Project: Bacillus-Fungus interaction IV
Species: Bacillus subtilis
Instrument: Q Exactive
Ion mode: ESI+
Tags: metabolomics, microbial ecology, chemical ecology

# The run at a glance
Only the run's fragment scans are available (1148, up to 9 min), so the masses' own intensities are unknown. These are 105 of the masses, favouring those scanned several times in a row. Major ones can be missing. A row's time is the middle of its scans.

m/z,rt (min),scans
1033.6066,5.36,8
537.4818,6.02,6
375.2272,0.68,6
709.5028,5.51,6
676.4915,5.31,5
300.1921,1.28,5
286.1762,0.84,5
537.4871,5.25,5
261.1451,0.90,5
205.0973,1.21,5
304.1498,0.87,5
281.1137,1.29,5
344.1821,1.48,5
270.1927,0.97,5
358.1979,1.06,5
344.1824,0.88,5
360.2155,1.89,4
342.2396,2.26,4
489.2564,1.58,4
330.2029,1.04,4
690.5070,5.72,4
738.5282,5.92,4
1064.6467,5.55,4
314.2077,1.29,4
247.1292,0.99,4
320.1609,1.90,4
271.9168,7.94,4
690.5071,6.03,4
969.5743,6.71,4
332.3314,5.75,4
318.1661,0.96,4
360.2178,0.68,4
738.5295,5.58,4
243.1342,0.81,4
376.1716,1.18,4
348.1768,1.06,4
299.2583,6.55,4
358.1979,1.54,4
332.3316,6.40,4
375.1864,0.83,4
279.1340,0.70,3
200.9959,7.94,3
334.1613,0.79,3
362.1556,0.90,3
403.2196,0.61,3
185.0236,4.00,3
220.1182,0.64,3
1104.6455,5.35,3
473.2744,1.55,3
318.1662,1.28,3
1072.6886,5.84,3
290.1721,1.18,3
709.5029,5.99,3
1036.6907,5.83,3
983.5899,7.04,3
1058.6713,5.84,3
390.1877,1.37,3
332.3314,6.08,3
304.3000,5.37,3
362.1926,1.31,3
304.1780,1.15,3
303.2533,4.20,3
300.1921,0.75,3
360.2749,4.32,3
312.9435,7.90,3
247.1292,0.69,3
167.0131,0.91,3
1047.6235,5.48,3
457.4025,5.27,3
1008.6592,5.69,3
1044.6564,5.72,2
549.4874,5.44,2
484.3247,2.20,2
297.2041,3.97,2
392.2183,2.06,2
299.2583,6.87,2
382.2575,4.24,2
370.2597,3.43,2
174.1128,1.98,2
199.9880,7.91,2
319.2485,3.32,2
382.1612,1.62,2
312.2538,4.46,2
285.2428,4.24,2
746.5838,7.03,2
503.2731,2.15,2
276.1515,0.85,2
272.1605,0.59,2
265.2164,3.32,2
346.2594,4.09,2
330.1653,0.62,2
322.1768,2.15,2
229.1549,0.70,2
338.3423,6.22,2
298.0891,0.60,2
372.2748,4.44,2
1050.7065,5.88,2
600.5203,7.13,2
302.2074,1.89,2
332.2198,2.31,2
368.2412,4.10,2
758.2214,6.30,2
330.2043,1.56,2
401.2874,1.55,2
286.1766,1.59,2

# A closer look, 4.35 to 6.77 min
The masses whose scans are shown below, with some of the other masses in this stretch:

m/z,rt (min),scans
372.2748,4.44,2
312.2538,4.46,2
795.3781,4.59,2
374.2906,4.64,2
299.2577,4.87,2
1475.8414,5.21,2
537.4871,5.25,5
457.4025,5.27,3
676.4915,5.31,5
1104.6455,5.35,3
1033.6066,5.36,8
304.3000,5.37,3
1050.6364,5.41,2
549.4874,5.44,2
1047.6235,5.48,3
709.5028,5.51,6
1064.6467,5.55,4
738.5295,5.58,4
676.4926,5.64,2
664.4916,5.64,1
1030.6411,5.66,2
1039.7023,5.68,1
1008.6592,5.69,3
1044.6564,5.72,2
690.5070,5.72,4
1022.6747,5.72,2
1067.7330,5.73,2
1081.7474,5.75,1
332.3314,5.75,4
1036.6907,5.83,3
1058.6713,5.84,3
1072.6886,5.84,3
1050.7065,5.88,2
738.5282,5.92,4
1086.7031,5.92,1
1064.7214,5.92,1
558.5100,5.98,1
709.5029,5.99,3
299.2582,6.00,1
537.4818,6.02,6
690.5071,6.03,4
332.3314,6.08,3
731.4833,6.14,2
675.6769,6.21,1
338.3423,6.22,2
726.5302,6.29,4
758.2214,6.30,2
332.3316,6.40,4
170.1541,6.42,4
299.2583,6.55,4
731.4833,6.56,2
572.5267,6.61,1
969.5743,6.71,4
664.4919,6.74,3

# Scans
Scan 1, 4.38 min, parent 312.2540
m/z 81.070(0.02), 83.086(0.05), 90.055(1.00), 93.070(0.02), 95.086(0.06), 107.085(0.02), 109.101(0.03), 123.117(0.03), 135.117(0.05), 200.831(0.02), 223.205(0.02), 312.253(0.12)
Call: Likely the lipid FA 15:1 amide of alanine (C18H33NO3, [M+H]+). Estimated probability 0.71.
Annotated peaks:
m/z 312.253 C18H34NO3+ (precursor)
m/z 135.117 C10H15+
m/z 95.086 C7H11+
m/z 90.055 C3H8NO2+
m/z 83.086 C6H11+

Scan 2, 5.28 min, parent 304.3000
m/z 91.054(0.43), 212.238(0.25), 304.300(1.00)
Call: [M]+ of C21H38N: Benzododecinium, CCCCCCCCCCCC[N+](C)(C)Cc1ccccc1, or an isomer much like it. Estimated probability 0.97.
Annotated peaks:
m/z 304.300 C21H38N+ (precursor)
m/z 212.238 C14H30N+
m/z 91.054 C7H7+

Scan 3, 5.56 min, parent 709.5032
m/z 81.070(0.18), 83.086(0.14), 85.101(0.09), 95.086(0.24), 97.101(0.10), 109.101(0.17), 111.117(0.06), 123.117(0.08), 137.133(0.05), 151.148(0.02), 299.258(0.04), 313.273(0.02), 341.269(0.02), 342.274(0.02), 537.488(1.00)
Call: C37H74O10P+; most likely C37H73O10P as [M+H]+. No structure assigned. Estimated probability 0.98.
Annotated peaks:
m/z 537.488 C34H65O4+
m/z 137.133 C10H17+
m/z 123.117 C9H15+
m/z 111.117 C8H15+
m/z 109.101 C8H13+
m/z 97.101 C7H13+
m/z 95.086 C7H11+
m/z 85.101 C6H13+
m/z 83.086 C6H11+
m/z 81.070 C6H9+

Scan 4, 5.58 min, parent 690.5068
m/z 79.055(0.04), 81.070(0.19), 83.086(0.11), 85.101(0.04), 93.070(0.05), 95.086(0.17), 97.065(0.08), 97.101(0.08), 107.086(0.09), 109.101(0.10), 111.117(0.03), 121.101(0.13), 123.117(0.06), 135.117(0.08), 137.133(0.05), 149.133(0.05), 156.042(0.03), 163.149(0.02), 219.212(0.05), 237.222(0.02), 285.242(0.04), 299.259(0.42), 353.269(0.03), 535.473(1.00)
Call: Ion formula C37H73NO8P+; adduct and structure open. Estimated probability 1.00. Class: Glycerophospholipids.
Annotated peaks:
m/z 535.473 C34H63O4+
m/z 299.259 C18H35O3+
m/z 285.242 C17H33O3+
m/z 219.212 C16H27+
m/z 149.133 C11H17+
m/z 137.133 C10H17+
m/z 135.117 C10H15+
m/z 123.117 C9H15+
m/z 121.101 C9H13+
m/z 109.101 C8H13+
m/z 107.086 C8H11+
m/z 97.101 C7H13+
m/z 97.065 C6H9O+
m/z 95.086 C7H11+
m/z 93.070 C7H9+
m/z 83.086 C6H11+
m/z 81.070 C6H9+

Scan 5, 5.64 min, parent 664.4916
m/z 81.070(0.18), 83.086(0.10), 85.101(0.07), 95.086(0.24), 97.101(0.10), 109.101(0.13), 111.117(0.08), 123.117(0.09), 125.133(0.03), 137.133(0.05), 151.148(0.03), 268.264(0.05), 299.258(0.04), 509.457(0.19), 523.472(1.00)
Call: Fragments are those of a phosphatidylethanolamine. Mass fits PE 30:0, C35H70NO8P, as [M+H]+. Sum composition; the individual chains are not resolved.
Annotated peaks:
m/z 523.472 C33H63O4+
m/z 509.457 C32H61O4+
m/z 299.258 C18H35O3+
m/z 268.264 C17H34NO+
m/z 137.133 C10H17+
m/z 123.117 C9H15+
m/z 111.117 C8H15+
m/z 109.101 C8H13+
m/z 97.101 C7H13+
m/z 95.086 C7H11+
m/z 85.101 C6H13+
m/z 83.086 C6H11+
m/z 81.070 C6H9+

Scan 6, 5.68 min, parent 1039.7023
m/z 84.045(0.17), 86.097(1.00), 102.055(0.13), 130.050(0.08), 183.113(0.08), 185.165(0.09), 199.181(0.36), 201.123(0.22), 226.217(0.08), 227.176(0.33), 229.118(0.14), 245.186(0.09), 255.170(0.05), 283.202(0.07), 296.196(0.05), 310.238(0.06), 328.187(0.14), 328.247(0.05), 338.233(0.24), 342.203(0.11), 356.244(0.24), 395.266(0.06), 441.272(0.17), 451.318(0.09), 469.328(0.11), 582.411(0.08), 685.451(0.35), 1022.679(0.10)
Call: [M+NH4]+ of C52H91N7O13: Surfactin B, CC(C)CCCCCCCCC1CC(=O)NC(CCC(=O)O)C(=O)NC(CC(C)C)C(=O)NC(CC(C)C)C(=O)NC(C(C)C)C(=O)NC(CC(=O)O)C(=O)NC(CC(C)C)C(=O)NC(CC(C)C)C(=O)O1, or an isomer much like it. Estimated probability 0.98.
Ranked candidates for C52H91N7O13 [M+NH4]+:
Surfactin B, CC(C)CCCCCCCCC1CC(=O)NC(CCC(=O)O)C(=O)NC(CC(C)C)C(=O)NC(CC(C)C)C(=O)NC(C(C)C)C(=O)NC(CC(=O)O)C(=O)NC(CC(C)C)C(=O)NC(CC(C)C)C(=O)O1 0.17
Surfactin, CCCCCCCCCCCC1CC(=O)NC(CCC(=O)O)C(=O)NC(CC(C)C)C(=O)NC(CC(C)C)C(=O)NC(C(C)C)C(=O)NC(CC(=O)O)C(=O)NC(CC(C)C)C(=O)NC(CC(C)C)C(=O)O1 0.09
CCC(C)C1NC(=O)C(CC(C)C)NC(=O)C(CC(=O)O)NC(=O)C(C(C)C)NC(=O)C(CC(C)C)NC(=O)C(CC(C)C)NC(=O)C(CCC(=O)O)NC(=O)CC(CCCCCCCCC(C)C)OC1=O 0.06
CCC(C)CCCCCCCC1CC(=O)NC(CCC(=O)O)C(=O)NC(CC(C)C)C(=O)NC(CC(C)C)C(=O)NC(C(C)C)C(=O)NC(CC(=O)O)C(=O)NC(CC(C)C)C(=O)NC(CC(C)C)C(=O)O1 0.04
none of these 0.64
Annotated peaks:
m/z 1022.679 C52H92N7O13+
m/z 328.247 C14H30N7O2+
m/z 310.238 C18H32NO3+
m/z 296.196 C15H26N3O3+
m/z 283.202 C15H27N2O3+
m/z 255.170 C13H23N2O3+
m/z 245.186 C12H25N2O3+
m/z 229.118 C10H17N2O4+
m/z 227.176 C12H23N2O2+
m/z 226.217 C14H28NO+
m/z 201.123 C9H17N2O3+
m/z 199.181 C11H23N2O+
m/z 185.165 C10H21N2O+
m/z 183.113 C9H15N2O2+
m/z 130.050 C5H8NO3+
m/z 102.055 C4H8NO2+
m/z 86.097 C5H12N+
m/z 84.045 C4H6NO+

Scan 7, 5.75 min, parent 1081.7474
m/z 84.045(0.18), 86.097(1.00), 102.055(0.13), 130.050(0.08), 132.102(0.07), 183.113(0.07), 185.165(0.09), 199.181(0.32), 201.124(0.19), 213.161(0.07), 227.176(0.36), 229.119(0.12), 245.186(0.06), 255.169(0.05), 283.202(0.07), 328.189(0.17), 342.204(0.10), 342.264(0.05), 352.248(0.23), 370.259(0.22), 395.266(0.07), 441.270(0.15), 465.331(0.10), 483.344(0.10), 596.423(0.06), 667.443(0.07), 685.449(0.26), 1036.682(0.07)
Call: C55H101N8O13+; most likely C55H97N7O13 as [M+NH4]+. No structure assigned. Estimated probability 0.94.
Annotated peaks:
m/z 667.443 C37H63O10+
m/z 596.423 C27H58N5O9+
m/z 370.259 C20H36NO5+
m/z 352.248 C20H34NO4+
m/z 328.189 C16H22N7O+
m/z 283.202 C15H27N2O3+
m/z 245.186 C12H25N2O3+
m/z 227.176 C12H23N2O2+
m/z 213.161 C11H21N2O2+
m/z 201.124 C9H17N2O3+
m/z 199.181 C11H23N2O+
m/z 185.165 C10H21N2O+
m/z 183.113 C9H15N2O2+
m/z 132.102 C6H14NO2+
m/z 130.050 C5H8NO3+
m/z 102.055 C4H8NO2+
m/z 86.097 C5H12N+
m/z 84.045 C4H6NO+

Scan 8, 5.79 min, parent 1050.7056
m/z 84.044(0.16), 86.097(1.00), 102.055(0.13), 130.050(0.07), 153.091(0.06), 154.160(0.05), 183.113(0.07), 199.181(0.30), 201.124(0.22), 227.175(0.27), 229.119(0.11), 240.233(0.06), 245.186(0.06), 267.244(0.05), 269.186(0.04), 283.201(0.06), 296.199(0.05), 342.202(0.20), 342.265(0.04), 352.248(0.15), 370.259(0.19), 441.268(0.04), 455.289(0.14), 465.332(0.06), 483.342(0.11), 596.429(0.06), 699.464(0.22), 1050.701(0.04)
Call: C54H96N7O13+; most likely C54H95N7O13 as [M+H]+. No structure assigned. Estimated probability 0.97.
Ranked candidates for C54H95N7O13 [M+H]+:
CC(C)CCCCCCCCCC1CC(=O)NC(CCC(=O)O)C(=O)NC(CC(C)C)C(=O)NC(CC(C)C)C(=O)NC(CC(C)C)C(=O)NC(CC(=O)O)C(=O)NC(CC(C)C)C(=O)NC(CC(C)C)C(=O)O1 (in silico) 0.19
[Ile4,7]Surfactin, CCCCCCCCCCCCC1CC(=O)NC(CCC(=O)O)C(=O)NC(CC(C)C)C(=O)NC(CC(C)C)C(=O)NC(C(C)CC)C(=O)NC(CC(=O)O)C(=O)NC(CC(C)C)C(=O)NC(C(C)CC)C(=O)O1 0.03
none of these 0.78
Annotated peaks:
m/z 1050.701 C54H96N7O13+ (precursor)
m/z 483.342 C26H47N2O6+
m/z 465.332 C26H45N2O5+
m/z 441.268 C16H37N6O8+
m/z 352.248 C20H34NO4+
m/z 342.202 C16H28N3O5+
m/z 283.201 C15H27N2O3+
m/z 269.186 C14H25N2O3+
m/z 267.244 C16H31N2O+
m/z 245.186 C12H25N2O3+
m/z 240.233 C15H30NO+
m/z 229.119 C10H17N2O4+
m/z 227.175 C12H23N2O2+
m/z 201.124 C9H17N2O3+
m/z 199.181 C11H23N2O+
m/z 183.113 C9H15N2O2+
m/z 154.160 C10H20N+
m/z 153.091 C9H13O2+
m/z 130.050 C5H8NO3+
m/z 102.055 C4H8NO2+
m/z 86.097 C5H12N+
m/z 84.044 C4H6NO+

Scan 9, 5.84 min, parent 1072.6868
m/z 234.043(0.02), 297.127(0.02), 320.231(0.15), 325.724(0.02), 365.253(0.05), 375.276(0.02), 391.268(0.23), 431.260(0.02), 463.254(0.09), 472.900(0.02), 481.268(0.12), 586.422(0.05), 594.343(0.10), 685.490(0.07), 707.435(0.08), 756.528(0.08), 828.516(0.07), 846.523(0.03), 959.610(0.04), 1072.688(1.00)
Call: Comes out with scan 8, and the two masses fit one molecule, C54H95N7O13, as [M+H]+ there and [M+Na]+ here. [M+Na]+ of C54H95N7O13: Surfactin D, CC(C)CCCCCCCCCCC1CC(=O)NC(CCC(=O)O)C(=O)NC(CC(C)C)C(=O)NC(CC(C)C)C(=O)NC(C(C)C)C(=O)NC(CC(=O)O)C(=O)NC(CC(C)C)C(=O)NC(CC(C)C)C(=O)O1, or an isomer much like it. Estimated probability 0.92.
Ranked candidates for C54H95N7O13 [M+Na]+:
Surfactin D, CC(C)CCCCCCCCCCC1CC(=O)NC(CCC(=O)O)C(=O)NC(CC(C)C)C(=O)NC(CC(C)C)C(=O)NC(C(C)C)C(=O)NC(CC(=O)O)C(=O)NC(CC(C)C)C(=O)NC(CC(C)C)C(=O)O1 0.35
CCC(C)CCCCCCCCC1CC(=O)NC(CCC(=O)OC)C(=O)NC(CC(C)C)C(=O)NC(CC(C)C)C(=O)NC(C(C)C)C(=O)NC(CC(=O)O)C(=O)NC(CC(C)C)C(=O)NC(CC(C)C)C(=O)O1 0.09
CCCC1NC(=O)C(CCC(=O)O)NC(=O)CC(CCCCCCCCCCCC(C)C)OC(=O)C(C(C)C)NC(=O)C(CC(C)C)NC(=O)C(CC(=O)O)NC(=O)C(CC(C)C)NC(=O)C(CC(C)C)NC1=O 0.07
CCC(C)C1NC(=O)C(CC(C)C)NC(=O)C(CC(=O)O)NC(=O)C(C(C)C)NC(=O)C(CC(C)C)NC(=O)C(CC(C)C)NC(=O)C(CCC(=O)O)NC(=O)CC(CCCCCCCCCCC(C)C)OC1=O (in silico) 0.04
CCC(C)CCCCCCCCC1CC(=O)NC(CCC(=O)OC)C(=O)NC(CC(C)C)C(=O)NC(CC(C)C)C(=O)NC(C(C)C)C(=O)NC(CC(=O)O)C(=O)NC(CC(C)C)C(=O)NC(C(C)CC)C(=O)O1 0.04
none of these 0.41

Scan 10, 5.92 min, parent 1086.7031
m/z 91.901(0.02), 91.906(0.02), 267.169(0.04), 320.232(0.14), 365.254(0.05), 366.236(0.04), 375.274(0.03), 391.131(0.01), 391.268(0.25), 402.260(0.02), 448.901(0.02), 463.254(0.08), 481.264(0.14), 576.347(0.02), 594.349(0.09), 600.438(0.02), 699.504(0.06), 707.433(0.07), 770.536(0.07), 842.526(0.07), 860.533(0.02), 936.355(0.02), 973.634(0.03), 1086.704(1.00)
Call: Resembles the [M+Na]+ spectrum of Surfactin B (CC(C)CCCCCCCCC1CC(=O)NC(CCC(=O)O)C(=O)NC(CC(C)C)C(=O)NC(CC(C)C)C(=O)NC(C(C)C)C(=O)NC(CC(=O)O)C(=O)NC(CC(C)C)C(=O)NC(CC(C)C)C(=O)O1, m/z 1044.6567); the precursor differs by +C3H6. Ion C55H97N7NaO13+, neutral C55H97N7O13. Reads as C3H6 more (longer chain). The scaffold is a hypothesis.
Annotated peaks:
m/z 1086.704 C55H97N7NaO13+ (precursor)
m/z 320.232 C16H31N3NaO2+
m/z 267.169 C12H24N2NaO3+

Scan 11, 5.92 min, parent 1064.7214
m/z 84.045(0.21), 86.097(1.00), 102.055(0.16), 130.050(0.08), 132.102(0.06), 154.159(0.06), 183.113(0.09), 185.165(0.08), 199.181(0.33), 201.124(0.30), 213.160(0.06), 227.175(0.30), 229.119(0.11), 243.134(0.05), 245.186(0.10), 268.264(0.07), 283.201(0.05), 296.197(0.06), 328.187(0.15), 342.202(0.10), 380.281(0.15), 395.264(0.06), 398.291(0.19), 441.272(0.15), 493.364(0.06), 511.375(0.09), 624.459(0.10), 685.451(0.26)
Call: Comes out with scan 10, and the two masses fit one molecule, C55H97N7O13, as [M+Na]+ there and [M+H]+ here. So this ion is probably C55H98N7O13+.
Annotated peaks:
m/z 441.272 C21H37N4O6+
m/z 395.264 C19H39O8+
m/z 342.202 C16H28N3O5+
m/z 328.187 C15H26N3O5+
m/z 296.197 C15H26N3O3+
m/z 283.201 C15H27N2O3+
m/z 268.264 C17H34NO+
m/z 245.186 C12H25N2O3+
m/z 243.134 C11H19N2O4+
m/z 227.175 C12H23N2O2+
m/z 213.160 C11H21N2O2+
m/z 201.124 C9H17N2O3+
m/z 199.181 C11H23N2O+
m/z 185.165 C10H21N2O+
m/z 183.113 C9H15N2O2+
m/z 154.159 C10H20N+
m/z 132.102 C6H14NO2+
m/z 130.050 C5H8NO3+
m/z 102.055 C4H8NO2+
m/z 86.097 C5H12N+
m/z 84.045 C4H6NO+

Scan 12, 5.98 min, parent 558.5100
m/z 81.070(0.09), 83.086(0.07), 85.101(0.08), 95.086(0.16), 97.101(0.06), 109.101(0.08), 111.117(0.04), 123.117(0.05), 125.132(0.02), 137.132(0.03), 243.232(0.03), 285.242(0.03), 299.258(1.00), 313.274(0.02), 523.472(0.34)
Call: The fragments point to diacylglycerol: DG 15:0_15:0, C33H64O5, [M+NH4]+.
Annotated peaks:
m/z 523.472 C33H63O4+
m/z 299.258 C18H35O3+
m/z 123.117 C9H15+
m/z 111.117 C8H15+
m/z 109.101 C8H13+
m/z 97.101 C7H13+
m/z 95.086 C7H11+
m/z 85.101 C6H13+
m/z 83.086 C6H11+
m/z 81.070 C6H9+

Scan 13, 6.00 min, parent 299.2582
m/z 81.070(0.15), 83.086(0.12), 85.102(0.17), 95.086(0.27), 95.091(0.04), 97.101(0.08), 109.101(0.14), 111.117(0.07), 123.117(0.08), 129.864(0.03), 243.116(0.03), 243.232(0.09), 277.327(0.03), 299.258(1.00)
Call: Ion formula C18H35O3+; adduct and structure open. Estimated probability 1.00.
Annotated peaks:
m/z 299.258 C18H35O3+ (precursor)
m/z 243.232 C15H31O2+
m/z 123.117 C9H15+
m/z 111.117 C8H15+
m/z 109.101 C8H13+
m/z 97.101 C7H13+
m/z 95.086 C7H11+
m/z 85.102 C6H13+
m/z 83.086 C6H11+
m/z 81.070 C6H9+

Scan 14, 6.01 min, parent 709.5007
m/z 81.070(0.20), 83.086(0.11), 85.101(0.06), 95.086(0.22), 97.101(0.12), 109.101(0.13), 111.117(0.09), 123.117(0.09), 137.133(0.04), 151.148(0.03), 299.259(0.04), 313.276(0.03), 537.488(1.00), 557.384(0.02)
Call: C37H74O10P+; most likely C37H73O10P as [M+H]+. No structure assigned. Estimated probability 0.98.
Annotated peaks:
m/z 537.488 C34H65O4+
m/z 123.117 C9H15+
m/z 111.117 C8H15+
m/z 109.101 C8H13+
m/z 97.101 C7H13+
m/z 95.086 C7H11+
m/z 85.101 C6H13+
m/z 83.086 C6H11+
m/z 81.070 C6H9+

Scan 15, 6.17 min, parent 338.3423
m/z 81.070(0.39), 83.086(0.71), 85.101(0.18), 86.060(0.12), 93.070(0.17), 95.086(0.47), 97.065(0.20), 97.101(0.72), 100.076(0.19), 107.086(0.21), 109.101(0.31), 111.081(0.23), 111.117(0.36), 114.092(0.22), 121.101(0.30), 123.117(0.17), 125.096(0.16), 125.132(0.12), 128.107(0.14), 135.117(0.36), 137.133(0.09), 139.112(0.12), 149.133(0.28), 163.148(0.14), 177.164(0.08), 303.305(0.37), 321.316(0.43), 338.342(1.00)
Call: Ion formula C22H44NO+; adduct and structure open. Estimated probability 1.00. Class: Fatty Acyls.
Annotated peaks:
m/z 338.342 C22H44NO+ (precursor)
m/z 321.316 C22H41O+
m/z 303.305 C22H39+
m/z 177.164 C13H21+
m/z 163.148 C12H19+
m/z 149.133 C11H17+
m/z 139.112 C9H15O+
m/z 137.133 C10H17+
m/z 135.117 C10H15+
m/z 128.107 C7H14NO+
m/z 125.132 C9H17+
m/z 125.096 C8H13O+
m/z 123.117 C9H15+
m/z 121.101 C9H13+
m/z 114.092 C6H12NO+
m/z 111.117 C8H15+
m/z 111.081 C7H11O+
m/z 109.101 C8H13+
m/z 107.086 C8H11+
m/z 100.076 C5H10NO+
m/z 97.101 C7H13+
m/z 97.065 C6H9O+
m/z 95.086 C7H11+
m/z 93.070 C7H9+
m/z 86.060 C4H8NO+
m/z 85.101 C6H13+
m/z 83.086 C6H11+
m/z 81.070 C6H9+

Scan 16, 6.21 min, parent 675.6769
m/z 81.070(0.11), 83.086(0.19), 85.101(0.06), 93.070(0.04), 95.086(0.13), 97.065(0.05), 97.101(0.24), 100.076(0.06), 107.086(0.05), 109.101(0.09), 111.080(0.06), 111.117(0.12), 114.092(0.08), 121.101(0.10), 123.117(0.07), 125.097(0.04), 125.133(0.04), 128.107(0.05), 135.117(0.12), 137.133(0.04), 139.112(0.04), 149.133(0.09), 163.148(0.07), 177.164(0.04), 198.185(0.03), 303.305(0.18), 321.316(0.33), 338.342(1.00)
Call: Ion formula C44H87N2O2+; adduct and structure open. Estimated probability 0.99. Class: Fatty Acyls.
Annotated peaks:
m/z 338.342 C22H44NO+
m/z 321.316 C22H41O+
m/z 303.305 C22H39+
m/z 163.148 C12H19+
m/z 149.133 C11H17+
m/z 135.117 C10H15+
m/z 128.107 C7H14NO+
m/z 125.133 C9H17+
m/z 125.097 C8H13O+
m/z 123.117 C9H15+
m/z 121.101 C9H13+
m/z 114.092 C6H12NO+
m/z 111.117 C8H15+
m/z 111.080 C7H11O+
m/z 109.101 C8H13+
m/z 107.086 C8H11+
m/z 100.076 C5H10NO+
m/z 97.101 C7H13+
m/z 97.065 C6H9O+
m/z 95.086 C7H11+
m/z 85.101 C6H13+
m/z 83.086 C6H11+
m/z 81.070 C6H9+

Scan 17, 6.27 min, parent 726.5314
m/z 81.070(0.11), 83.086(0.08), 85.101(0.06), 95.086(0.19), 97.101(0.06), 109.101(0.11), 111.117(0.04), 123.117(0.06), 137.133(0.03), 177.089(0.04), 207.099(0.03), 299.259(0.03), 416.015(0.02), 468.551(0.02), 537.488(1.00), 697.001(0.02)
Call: Lipid: PG 31:0 (C37H73O10P, [M+NH4]+).
Annotated peaks:
m/z 537.488 C34H65O4+
m/z 123.117 C9H15+
m/z 109.101 C8H13+
m/z 97.101 C7H13+
m/z 95.086 C7H11+
m/z 85.101 C6H13+
m/z 83.086 C6H11+
m/z 81.070 C6H9+

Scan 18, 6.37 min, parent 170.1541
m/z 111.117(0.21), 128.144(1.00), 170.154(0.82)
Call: C10H20NO+; most likely C10H19NO as [M+H]+. No structure assigned. Estimated probability 0.93.
Annotated peaks:
m/z 170.154 C10H20NO+ (precursor)
m/z 128.144 C8H18N+
m/z 111.117 C8H15+

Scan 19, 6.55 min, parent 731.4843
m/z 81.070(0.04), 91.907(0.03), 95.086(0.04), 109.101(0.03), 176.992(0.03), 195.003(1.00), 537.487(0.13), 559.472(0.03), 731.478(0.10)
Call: C37H73NaO10P+; most likely C37H73O10P as [M+Na]+. No structure assigned. Estimated probability 0.97.
Annotated peaks:
m/z 731.478 C37H73NaO10P+ (precursor)
m/z 195.003 C3H9NaO6P+
m/z 81.070 C6H9+

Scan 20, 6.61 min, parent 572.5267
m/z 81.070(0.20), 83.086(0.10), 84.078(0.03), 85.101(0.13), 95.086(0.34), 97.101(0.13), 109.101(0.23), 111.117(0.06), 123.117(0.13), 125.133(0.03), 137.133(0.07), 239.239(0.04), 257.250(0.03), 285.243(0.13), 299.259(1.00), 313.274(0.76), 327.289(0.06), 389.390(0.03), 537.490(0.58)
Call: Lipid: DG 15:0_16:0 (C34H66O5, [M+NH4]+).
Annotated peaks:
m/z 537.490 C34H65O4+
m/z 327.289 C20H39O3+
m/z 313.274 C19H37O3+
m/z 299.259 C18H35O3+
m/z 285.243 C17H33O3+
m/z 137.133 C10H17+
m/z 123.117 C9H15+
m/z 111.117 C8H15+
m/z 109.101 C8H13+
m/z 97.101 C7H13+
m/z 95.086 C7H11+
m/z 85.101 C6H13+
m/z 83.086 C6H11+
m/z 81.070 C6H9+

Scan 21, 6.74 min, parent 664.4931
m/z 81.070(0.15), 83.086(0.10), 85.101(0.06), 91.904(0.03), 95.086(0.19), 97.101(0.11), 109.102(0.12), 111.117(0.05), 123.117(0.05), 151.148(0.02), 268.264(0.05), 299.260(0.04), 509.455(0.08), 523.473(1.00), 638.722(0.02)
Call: phosphatidylethanolamine; PE 30:0; C35H70NO8P; [M+H]+.
Annotated peaks:
m/z 523.473 C33H63O4+
m/z 268.264 C17H34NO+
m/z 123.117 C9H15+
m/z 111.117 C8H15+
m/z 109.102 C8H13+
m/z 97.101 C7H13+
m/z 95.086 C7H11+
m/z 85.101 C6H13+
m/z 83.086 C6H11+
m/z 81.070 C6H9+

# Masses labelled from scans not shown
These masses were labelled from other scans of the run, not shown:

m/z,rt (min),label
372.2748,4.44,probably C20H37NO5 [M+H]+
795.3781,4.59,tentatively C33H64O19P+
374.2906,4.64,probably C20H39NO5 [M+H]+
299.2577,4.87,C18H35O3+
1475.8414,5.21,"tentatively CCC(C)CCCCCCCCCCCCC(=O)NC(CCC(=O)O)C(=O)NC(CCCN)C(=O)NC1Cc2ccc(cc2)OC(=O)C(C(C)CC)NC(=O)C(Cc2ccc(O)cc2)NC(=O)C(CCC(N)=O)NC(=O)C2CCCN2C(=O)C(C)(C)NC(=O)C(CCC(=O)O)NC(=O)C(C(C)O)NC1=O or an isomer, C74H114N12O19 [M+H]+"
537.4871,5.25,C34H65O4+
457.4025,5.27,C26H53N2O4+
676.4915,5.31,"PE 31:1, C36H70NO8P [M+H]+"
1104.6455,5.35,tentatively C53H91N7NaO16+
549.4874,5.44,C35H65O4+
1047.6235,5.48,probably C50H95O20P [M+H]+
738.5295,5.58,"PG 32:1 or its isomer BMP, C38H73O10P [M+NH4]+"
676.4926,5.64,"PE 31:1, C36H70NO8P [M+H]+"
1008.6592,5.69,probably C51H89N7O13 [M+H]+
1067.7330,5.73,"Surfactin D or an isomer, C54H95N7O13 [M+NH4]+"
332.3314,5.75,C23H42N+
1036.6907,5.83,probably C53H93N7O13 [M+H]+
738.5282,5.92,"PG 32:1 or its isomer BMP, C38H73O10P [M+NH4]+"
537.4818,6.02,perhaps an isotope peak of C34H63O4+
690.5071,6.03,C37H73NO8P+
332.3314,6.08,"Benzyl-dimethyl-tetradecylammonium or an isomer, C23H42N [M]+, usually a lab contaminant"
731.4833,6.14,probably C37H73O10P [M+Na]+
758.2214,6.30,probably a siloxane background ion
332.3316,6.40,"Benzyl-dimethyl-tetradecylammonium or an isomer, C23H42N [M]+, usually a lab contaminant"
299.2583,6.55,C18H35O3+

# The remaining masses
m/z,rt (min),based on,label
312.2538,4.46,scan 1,"likely FA 15:1 amide of alanine, C18H33NO3 [M+H]+"
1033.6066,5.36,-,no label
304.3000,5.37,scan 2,"Benzododecinium or an isomer, C21H38N [M]+, usually a lab contaminant"
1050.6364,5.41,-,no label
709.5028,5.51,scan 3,probably C37H73O10P [M+H]+
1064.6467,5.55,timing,probably [M+NH4]+ of the molecule that gives 1047.6235 (C50H95O20P)
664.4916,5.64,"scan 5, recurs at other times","PE 30:0, C35H70NO8P [M+H]+ (perhaps background, or a peak's tail)"
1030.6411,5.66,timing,probably [M+Na]+ of the molecule that gives 1008.6592 (C51H89N7O13)
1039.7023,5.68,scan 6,"Surfactin B or an isomer, C52H91N7O13 [M+NH4]+"
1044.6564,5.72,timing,probably [M+Na]+ of the molecule that gives 1039.7023 (Surfactin B or an isomer)
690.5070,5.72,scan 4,C37H73NO8P+
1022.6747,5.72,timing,probably [M+H]+ of the molecule that gives 1039.7023 (Surfactin B or an isomer)
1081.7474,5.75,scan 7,probably C55H97N7O13 [M+NH4]+
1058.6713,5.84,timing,probably [M+Na]+ of the molecule that gives 1036.6907 (C53H93N7O13)
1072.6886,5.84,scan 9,"Surfactin D or an isomer, C54H95N7O13 [M+Na]+"
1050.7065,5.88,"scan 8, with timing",probably [M+H]+ of the molecule that gives 1072.6886 (Surfactin D or an isomer)
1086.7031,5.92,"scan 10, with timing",probably [M+Na]+ of the molecule that gives 1064.7214 (C55H97N7O13)
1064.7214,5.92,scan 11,probably C55H97N7O13 [M+H]+
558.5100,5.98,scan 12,"DG 15:0_15:0, C33H64O5 [M+NH4]+"
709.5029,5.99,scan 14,probably C37H73O10P [M+H]+
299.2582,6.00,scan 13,C18H35O3+
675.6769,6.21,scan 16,C44H87N2O2+
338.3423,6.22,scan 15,C22H44NO+
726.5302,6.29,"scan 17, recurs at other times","PG 31:0 or its isomer BMP, C37H73O10P [M+NH4]+ (perhaps background, or a peak's tail)"
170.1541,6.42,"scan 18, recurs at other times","probably C10H19NO [M+H]+ (perhaps background, or a peak's tail)"
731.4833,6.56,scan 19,probably C37H73O10P [M+Na]+
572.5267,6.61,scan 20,"DG 15:0_16:0, C34H66O5 [M+NH4]+"
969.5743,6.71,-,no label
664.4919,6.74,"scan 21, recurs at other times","PE 30:0, C35H70NO8P [M+H]+ (perhaps background, or a peak's tail)"

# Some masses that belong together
- At 5.48 min, 2 masses probably come from one molecule, C50H95O20P: 1047.6235 [M+H]+ and 1064.6467 [M+NH4]+.
- At 5.68 min, 3 masses probably come from one molecule, Surfactin B or an isomer (C52H91N7O13): 1039.7023 [M+NH4]+, 1022.6747 [M+H]+ and 1044.6564 [M+Na]+.
- At 5.69 min, 2 masses probably come from one molecule, C51H89N7O13: 1008.6592 [M+H]+ and 1030.6411 [M+Na]+.
- At 5.83 min, 2 masses probably come from one molecule, C53H93N7O13: 1036.6907 [M+H]+ and 1058.6713 [M+Na]+.
- At 5.84 min, 2 masses probably come from one molecule, Surfactin D or an isomer (C54H95N7O13): 1072.6886 [M+Na]+ and 1050.7065 [M+H]+.
- At 5.92 min, 2 masses probably come from one molecule, C55H97N7O13: 1064.7214 [M+H]+ and 1086.7031 [M+Na]+.